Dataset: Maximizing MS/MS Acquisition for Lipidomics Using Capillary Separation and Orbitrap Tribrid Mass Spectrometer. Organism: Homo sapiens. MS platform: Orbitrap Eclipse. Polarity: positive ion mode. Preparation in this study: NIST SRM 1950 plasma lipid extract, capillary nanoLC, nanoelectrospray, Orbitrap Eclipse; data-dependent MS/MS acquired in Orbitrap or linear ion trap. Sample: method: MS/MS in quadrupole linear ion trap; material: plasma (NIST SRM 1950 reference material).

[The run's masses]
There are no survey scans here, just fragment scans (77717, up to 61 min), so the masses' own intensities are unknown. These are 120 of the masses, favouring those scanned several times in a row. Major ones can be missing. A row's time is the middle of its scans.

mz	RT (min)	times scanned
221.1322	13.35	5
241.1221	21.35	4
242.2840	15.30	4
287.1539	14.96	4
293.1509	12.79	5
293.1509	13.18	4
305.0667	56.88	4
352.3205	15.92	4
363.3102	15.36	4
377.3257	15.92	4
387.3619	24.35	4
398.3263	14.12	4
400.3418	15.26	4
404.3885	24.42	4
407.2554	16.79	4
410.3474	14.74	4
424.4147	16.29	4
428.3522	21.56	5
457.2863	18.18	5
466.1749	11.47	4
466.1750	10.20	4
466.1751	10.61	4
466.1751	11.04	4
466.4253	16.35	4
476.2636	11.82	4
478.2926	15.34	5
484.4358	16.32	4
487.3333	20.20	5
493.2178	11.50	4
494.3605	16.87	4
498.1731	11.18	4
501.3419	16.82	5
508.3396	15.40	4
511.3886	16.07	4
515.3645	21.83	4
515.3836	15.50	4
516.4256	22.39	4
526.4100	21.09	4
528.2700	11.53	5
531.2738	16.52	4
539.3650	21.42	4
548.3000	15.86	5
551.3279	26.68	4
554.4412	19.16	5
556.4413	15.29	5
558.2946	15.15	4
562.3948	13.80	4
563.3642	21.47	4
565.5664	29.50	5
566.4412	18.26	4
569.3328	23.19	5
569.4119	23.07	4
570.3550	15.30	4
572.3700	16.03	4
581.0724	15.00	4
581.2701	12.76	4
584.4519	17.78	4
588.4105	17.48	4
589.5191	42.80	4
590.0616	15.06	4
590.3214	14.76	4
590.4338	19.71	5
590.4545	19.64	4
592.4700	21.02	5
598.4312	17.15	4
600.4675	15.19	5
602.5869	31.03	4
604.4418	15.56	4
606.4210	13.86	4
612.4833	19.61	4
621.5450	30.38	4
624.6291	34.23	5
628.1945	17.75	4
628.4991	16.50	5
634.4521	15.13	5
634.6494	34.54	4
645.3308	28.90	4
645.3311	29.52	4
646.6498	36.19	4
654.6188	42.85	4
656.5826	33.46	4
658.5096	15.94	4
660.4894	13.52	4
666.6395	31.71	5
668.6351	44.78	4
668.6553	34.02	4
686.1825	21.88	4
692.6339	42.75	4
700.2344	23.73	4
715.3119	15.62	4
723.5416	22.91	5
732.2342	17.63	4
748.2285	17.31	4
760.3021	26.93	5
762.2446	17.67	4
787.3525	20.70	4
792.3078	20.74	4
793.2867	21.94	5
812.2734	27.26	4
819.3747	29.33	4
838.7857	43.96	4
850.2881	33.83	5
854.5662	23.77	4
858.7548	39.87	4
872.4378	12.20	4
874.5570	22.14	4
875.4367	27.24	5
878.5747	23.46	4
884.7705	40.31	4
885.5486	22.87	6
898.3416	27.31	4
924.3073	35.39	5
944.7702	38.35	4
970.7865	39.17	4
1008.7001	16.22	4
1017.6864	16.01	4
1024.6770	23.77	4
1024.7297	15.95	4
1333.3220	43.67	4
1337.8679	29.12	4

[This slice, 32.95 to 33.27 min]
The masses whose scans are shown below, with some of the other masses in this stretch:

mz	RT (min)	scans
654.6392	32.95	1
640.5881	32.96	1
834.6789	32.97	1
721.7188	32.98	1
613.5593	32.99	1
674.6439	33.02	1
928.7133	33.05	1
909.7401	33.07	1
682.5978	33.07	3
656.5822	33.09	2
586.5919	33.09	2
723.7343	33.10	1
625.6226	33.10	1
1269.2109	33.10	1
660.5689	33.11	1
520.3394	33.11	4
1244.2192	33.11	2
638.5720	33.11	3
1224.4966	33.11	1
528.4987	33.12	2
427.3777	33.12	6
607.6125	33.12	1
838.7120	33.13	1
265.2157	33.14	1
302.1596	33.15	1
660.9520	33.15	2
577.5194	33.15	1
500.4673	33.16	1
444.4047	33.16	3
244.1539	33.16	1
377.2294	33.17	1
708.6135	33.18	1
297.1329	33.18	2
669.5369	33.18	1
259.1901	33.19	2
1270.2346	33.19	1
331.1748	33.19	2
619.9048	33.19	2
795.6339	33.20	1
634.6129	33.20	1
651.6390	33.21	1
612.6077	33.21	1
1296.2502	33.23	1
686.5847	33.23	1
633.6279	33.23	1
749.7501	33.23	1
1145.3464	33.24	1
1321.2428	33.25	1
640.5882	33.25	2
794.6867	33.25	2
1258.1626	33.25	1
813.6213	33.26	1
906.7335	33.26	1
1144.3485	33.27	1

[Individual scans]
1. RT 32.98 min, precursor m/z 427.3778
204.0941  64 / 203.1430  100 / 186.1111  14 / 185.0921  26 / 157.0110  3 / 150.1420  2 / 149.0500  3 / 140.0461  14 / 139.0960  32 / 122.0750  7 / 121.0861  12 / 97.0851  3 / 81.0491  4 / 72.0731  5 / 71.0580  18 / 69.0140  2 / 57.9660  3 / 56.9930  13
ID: Ion formula C26H51O4+; adduct and structure open. This scan alone may not settle the call.

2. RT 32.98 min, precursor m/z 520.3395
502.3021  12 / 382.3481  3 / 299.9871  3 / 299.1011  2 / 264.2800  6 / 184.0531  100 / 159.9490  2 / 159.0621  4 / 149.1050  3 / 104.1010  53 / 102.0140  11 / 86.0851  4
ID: Ion formula C26H51NO7P+; adduct and structure open. This scan alone may not settle the call.

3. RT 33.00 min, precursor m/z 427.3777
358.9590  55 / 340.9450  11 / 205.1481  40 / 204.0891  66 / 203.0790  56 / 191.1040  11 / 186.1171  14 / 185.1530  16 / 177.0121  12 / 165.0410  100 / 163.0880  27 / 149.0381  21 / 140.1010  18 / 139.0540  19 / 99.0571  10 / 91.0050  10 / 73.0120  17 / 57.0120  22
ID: Ion formula C26H51O4+; adduct and structure open. This scan alone may not settle the call. Much of the strong signal is not assigned to this ion.

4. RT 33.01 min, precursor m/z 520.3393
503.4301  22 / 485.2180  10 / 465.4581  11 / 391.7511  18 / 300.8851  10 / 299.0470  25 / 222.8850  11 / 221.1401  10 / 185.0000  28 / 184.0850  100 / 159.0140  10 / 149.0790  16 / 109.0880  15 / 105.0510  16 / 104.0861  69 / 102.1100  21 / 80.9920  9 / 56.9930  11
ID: Ion formula C26H51NO7P+; adduct and structure open. This scan alone may not settle the call. Much of the strong signal is not assigned to this ion.

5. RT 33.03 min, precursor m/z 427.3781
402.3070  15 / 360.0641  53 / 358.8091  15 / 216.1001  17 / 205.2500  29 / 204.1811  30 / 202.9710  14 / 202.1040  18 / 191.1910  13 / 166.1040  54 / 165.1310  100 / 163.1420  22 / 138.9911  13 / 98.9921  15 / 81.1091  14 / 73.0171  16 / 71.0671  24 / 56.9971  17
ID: Ion formula C26H51O4+; adduct and structure open. This scan alone may not settle the call. Much of the strong signal is not assigned to this ion.

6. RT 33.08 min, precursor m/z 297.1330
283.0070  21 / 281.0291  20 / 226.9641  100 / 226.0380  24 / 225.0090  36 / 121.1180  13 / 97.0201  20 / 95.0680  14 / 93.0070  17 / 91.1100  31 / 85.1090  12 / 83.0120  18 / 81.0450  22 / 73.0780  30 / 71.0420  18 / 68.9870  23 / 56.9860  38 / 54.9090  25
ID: Formula: undetermined. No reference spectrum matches.

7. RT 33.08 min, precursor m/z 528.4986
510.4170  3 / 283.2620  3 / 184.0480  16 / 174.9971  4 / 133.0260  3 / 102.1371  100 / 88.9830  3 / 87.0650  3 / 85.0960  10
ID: Ion formula probably C32H66NO4+. Much of the strong signal is not assigned to this ion.

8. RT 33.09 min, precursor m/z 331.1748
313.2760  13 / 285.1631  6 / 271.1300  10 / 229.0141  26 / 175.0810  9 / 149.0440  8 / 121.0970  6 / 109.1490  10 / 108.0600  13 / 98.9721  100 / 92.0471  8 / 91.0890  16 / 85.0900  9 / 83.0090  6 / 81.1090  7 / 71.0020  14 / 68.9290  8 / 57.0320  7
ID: Formula: undetermined. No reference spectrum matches.

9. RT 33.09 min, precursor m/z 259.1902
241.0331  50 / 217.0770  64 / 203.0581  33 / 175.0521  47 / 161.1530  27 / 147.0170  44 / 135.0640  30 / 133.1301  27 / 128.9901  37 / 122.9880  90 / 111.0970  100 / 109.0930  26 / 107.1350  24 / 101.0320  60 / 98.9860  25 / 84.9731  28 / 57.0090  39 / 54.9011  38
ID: Ion formula probably C14H27O4+. Much of the strong signal is not assigned to this ion.

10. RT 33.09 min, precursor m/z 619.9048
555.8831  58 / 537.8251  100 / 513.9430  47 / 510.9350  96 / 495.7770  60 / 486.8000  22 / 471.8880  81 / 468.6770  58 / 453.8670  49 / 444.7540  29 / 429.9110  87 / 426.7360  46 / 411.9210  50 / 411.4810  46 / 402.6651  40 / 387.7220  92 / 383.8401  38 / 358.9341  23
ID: Likely inorganic or metal-containing ion. Estimated probability 0.65.

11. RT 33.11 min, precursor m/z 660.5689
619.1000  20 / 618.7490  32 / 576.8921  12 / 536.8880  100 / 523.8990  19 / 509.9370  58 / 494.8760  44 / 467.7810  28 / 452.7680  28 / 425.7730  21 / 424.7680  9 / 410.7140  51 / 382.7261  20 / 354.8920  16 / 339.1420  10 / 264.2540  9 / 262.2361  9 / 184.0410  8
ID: Ion formula probably C40H79KNO3+. This ion alone may not settle the call. Much of the strong signal is not assigned to this ion.

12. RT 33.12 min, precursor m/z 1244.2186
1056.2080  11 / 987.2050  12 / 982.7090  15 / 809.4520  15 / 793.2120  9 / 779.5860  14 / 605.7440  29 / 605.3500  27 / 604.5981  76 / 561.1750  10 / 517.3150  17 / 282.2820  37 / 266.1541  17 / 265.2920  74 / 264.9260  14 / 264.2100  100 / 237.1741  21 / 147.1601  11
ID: Ion formula probably C80H159N2O6+. This ion alone may not settle the call. Much of the strong signal is not assigned to this ion.

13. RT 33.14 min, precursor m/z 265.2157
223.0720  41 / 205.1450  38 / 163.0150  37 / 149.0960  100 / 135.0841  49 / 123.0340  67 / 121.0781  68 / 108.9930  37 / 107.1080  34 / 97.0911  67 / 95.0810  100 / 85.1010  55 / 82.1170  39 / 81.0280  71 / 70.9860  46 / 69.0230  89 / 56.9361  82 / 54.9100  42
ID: Formula: undetermined. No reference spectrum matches.

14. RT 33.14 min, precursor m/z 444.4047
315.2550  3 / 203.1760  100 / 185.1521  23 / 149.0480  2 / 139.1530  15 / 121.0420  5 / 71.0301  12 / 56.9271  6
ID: Ion formula C26H54NO4+; adduct and structure open. This scan alone may not settle the call. Much of the strong signal is not assigned to this ion.

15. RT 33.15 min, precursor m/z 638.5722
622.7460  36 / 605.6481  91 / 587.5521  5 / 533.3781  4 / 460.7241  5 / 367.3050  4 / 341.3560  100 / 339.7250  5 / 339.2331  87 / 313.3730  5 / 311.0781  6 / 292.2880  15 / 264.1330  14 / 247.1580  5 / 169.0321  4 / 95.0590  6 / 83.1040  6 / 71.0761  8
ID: Ion formula probably C39H76NO5+. Much of the strong signal is not assigned to this ion.

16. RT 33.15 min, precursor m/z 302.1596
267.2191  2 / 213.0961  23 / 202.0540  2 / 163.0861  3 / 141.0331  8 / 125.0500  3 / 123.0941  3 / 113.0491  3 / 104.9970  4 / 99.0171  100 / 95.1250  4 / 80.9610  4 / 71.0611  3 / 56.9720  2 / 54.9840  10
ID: Ion formula C14H24NO6+; adduct and structure open. This scan alone may not settle the call. Much of the strong signal is not assigned to this ion.

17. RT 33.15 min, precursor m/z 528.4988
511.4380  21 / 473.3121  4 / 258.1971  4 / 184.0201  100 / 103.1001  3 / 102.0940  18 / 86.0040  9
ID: Ion formula probably C32H66NO4+. This scan alone may not settle the call. Much of the strong signal is not assigned to this ion.

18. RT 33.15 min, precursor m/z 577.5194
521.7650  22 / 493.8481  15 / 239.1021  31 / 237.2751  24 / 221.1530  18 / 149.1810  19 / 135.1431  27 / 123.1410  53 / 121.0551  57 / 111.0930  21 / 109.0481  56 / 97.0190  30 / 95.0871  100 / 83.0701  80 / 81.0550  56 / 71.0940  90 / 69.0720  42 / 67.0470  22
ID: Ion formula probably C37H69O4+.

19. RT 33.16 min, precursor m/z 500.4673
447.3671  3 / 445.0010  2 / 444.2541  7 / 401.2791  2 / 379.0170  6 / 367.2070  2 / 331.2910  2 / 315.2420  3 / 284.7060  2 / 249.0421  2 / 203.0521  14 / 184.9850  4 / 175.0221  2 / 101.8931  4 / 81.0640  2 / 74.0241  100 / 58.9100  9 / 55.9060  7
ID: Ion formula probably C30H62NO4+. Estimated probability 0.81.
Peak assignments: 74.0241 C2H4NO2+

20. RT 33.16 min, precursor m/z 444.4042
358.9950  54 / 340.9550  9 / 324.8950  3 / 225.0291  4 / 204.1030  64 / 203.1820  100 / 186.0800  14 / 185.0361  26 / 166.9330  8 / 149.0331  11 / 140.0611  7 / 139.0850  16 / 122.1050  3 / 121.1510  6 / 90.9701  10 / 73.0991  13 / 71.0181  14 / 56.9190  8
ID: Ion formula C26H54NO4+; adduct and structure open. This scan alone may not settle the call. Much of the strong signal is not assigned to this ion.

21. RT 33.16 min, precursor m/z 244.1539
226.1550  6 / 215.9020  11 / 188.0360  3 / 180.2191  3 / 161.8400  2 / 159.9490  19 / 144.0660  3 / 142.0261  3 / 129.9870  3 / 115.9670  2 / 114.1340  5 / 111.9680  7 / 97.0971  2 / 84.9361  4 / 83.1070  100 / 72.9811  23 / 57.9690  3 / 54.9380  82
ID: Ion formula probably C12H22NO4+. This scan alone may not settle the call. Much of the strong signal is not assigned to this ion.

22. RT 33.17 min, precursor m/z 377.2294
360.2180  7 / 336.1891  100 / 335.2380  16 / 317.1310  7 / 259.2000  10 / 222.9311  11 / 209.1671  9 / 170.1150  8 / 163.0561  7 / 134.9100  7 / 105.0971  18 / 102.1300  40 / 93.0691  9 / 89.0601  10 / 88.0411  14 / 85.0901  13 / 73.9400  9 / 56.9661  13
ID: Formula: undetermined. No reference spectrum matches.

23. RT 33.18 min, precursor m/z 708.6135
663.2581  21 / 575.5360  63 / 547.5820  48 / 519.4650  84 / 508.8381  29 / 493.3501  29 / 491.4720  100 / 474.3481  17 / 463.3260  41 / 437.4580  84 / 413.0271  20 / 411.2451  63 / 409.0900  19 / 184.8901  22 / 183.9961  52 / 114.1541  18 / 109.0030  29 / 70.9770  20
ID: Ion formula probably C43H82NO6+.

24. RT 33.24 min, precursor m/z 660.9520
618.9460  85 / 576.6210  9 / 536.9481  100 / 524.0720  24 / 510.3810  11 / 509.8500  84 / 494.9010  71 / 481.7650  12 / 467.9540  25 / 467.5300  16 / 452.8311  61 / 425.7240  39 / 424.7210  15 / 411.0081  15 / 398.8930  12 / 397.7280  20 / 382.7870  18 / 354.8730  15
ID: Likely inorganic or metal-containing ion. Estimated probability 0.65.

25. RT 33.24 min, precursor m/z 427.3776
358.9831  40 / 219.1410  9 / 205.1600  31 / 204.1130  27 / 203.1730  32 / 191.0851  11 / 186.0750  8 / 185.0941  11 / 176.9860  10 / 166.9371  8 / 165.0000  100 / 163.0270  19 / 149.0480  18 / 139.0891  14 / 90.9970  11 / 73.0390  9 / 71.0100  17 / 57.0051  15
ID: Ion formula C26H51O4+; adduct and structure open. This scan alone may not settle the call. Much of the strong signal is not assigned to this ion.

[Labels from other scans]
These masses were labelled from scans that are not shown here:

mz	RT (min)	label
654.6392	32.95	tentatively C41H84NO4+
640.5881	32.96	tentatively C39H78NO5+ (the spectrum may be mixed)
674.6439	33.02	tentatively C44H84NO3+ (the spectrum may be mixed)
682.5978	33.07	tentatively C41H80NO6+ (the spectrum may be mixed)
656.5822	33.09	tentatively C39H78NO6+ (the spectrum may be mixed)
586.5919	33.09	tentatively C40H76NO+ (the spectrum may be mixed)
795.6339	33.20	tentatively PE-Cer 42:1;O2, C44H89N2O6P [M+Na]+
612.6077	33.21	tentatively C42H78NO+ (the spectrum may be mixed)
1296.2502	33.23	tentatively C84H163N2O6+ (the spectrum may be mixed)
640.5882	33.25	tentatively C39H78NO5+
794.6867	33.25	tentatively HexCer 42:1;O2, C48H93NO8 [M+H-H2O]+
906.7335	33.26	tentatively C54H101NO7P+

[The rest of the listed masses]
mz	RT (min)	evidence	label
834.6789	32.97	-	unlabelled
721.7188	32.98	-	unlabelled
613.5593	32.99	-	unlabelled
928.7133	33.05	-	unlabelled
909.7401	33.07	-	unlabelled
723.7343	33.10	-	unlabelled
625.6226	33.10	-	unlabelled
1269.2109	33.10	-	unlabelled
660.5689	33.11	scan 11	tentatively C40H79KNO3+ (the spectrum may be mixed)
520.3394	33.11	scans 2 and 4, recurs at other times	probably C26H51NO7P+ (perhaps background, or a peak's tail)
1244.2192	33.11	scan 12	tentatively C80H159N2O6+ (the spectrum may be mixed)
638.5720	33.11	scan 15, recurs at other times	tentatively C39H76NO5+ (the spectrum may be mixed) (perhaps background, or a peak's tail)
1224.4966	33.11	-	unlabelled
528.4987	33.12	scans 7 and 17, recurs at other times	tentatively C32H66NO4+ (the spectrum may be mixed) (perhaps background, or a peak's tail)
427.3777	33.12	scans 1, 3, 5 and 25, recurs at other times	probably C26H51O4+ (perhaps background, or a peak's tail)
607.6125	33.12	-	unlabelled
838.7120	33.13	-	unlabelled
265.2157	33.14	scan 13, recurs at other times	unlabelled (perhaps background, or a peak's tail)
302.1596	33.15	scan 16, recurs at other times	probably C14H24NO6+ (the spectrum may be mixed) (perhaps background, or a peak's tail)
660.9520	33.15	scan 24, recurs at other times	probably an inorganic or metal-containing ion (perhaps background, or a peak's tail)
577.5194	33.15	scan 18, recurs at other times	tentatively C37H69O4+ (perhaps background, or a peak's tail)
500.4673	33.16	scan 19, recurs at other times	tentatively C30H62NO4+ (perhaps background, or a peak's tail)
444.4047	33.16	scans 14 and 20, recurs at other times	probably C26H54NO4+ (the spectrum may be mixed) (perhaps background, or a peak's tail)
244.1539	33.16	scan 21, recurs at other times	tentatively C12H22NO4+ (the spectrum may be mixed) (perhaps background, or a peak's tail)
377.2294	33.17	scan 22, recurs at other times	unlabelled (perhaps background, or a peak's tail)
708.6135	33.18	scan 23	tentatively C43H82NO6+
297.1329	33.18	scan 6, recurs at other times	unlabelled (perhaps background, or a peak's tail)
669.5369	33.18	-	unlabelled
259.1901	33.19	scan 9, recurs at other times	tentatively C14H27O4+ (the spectrum may be mixed) (perhaps background, or a peak's tail)
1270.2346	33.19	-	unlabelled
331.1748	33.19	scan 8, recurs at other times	unlabelled (perhaps background, or a peak's tail)
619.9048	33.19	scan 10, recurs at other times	probably an inorganic or metal-containing ion (perhaps background, or a peak's tail)
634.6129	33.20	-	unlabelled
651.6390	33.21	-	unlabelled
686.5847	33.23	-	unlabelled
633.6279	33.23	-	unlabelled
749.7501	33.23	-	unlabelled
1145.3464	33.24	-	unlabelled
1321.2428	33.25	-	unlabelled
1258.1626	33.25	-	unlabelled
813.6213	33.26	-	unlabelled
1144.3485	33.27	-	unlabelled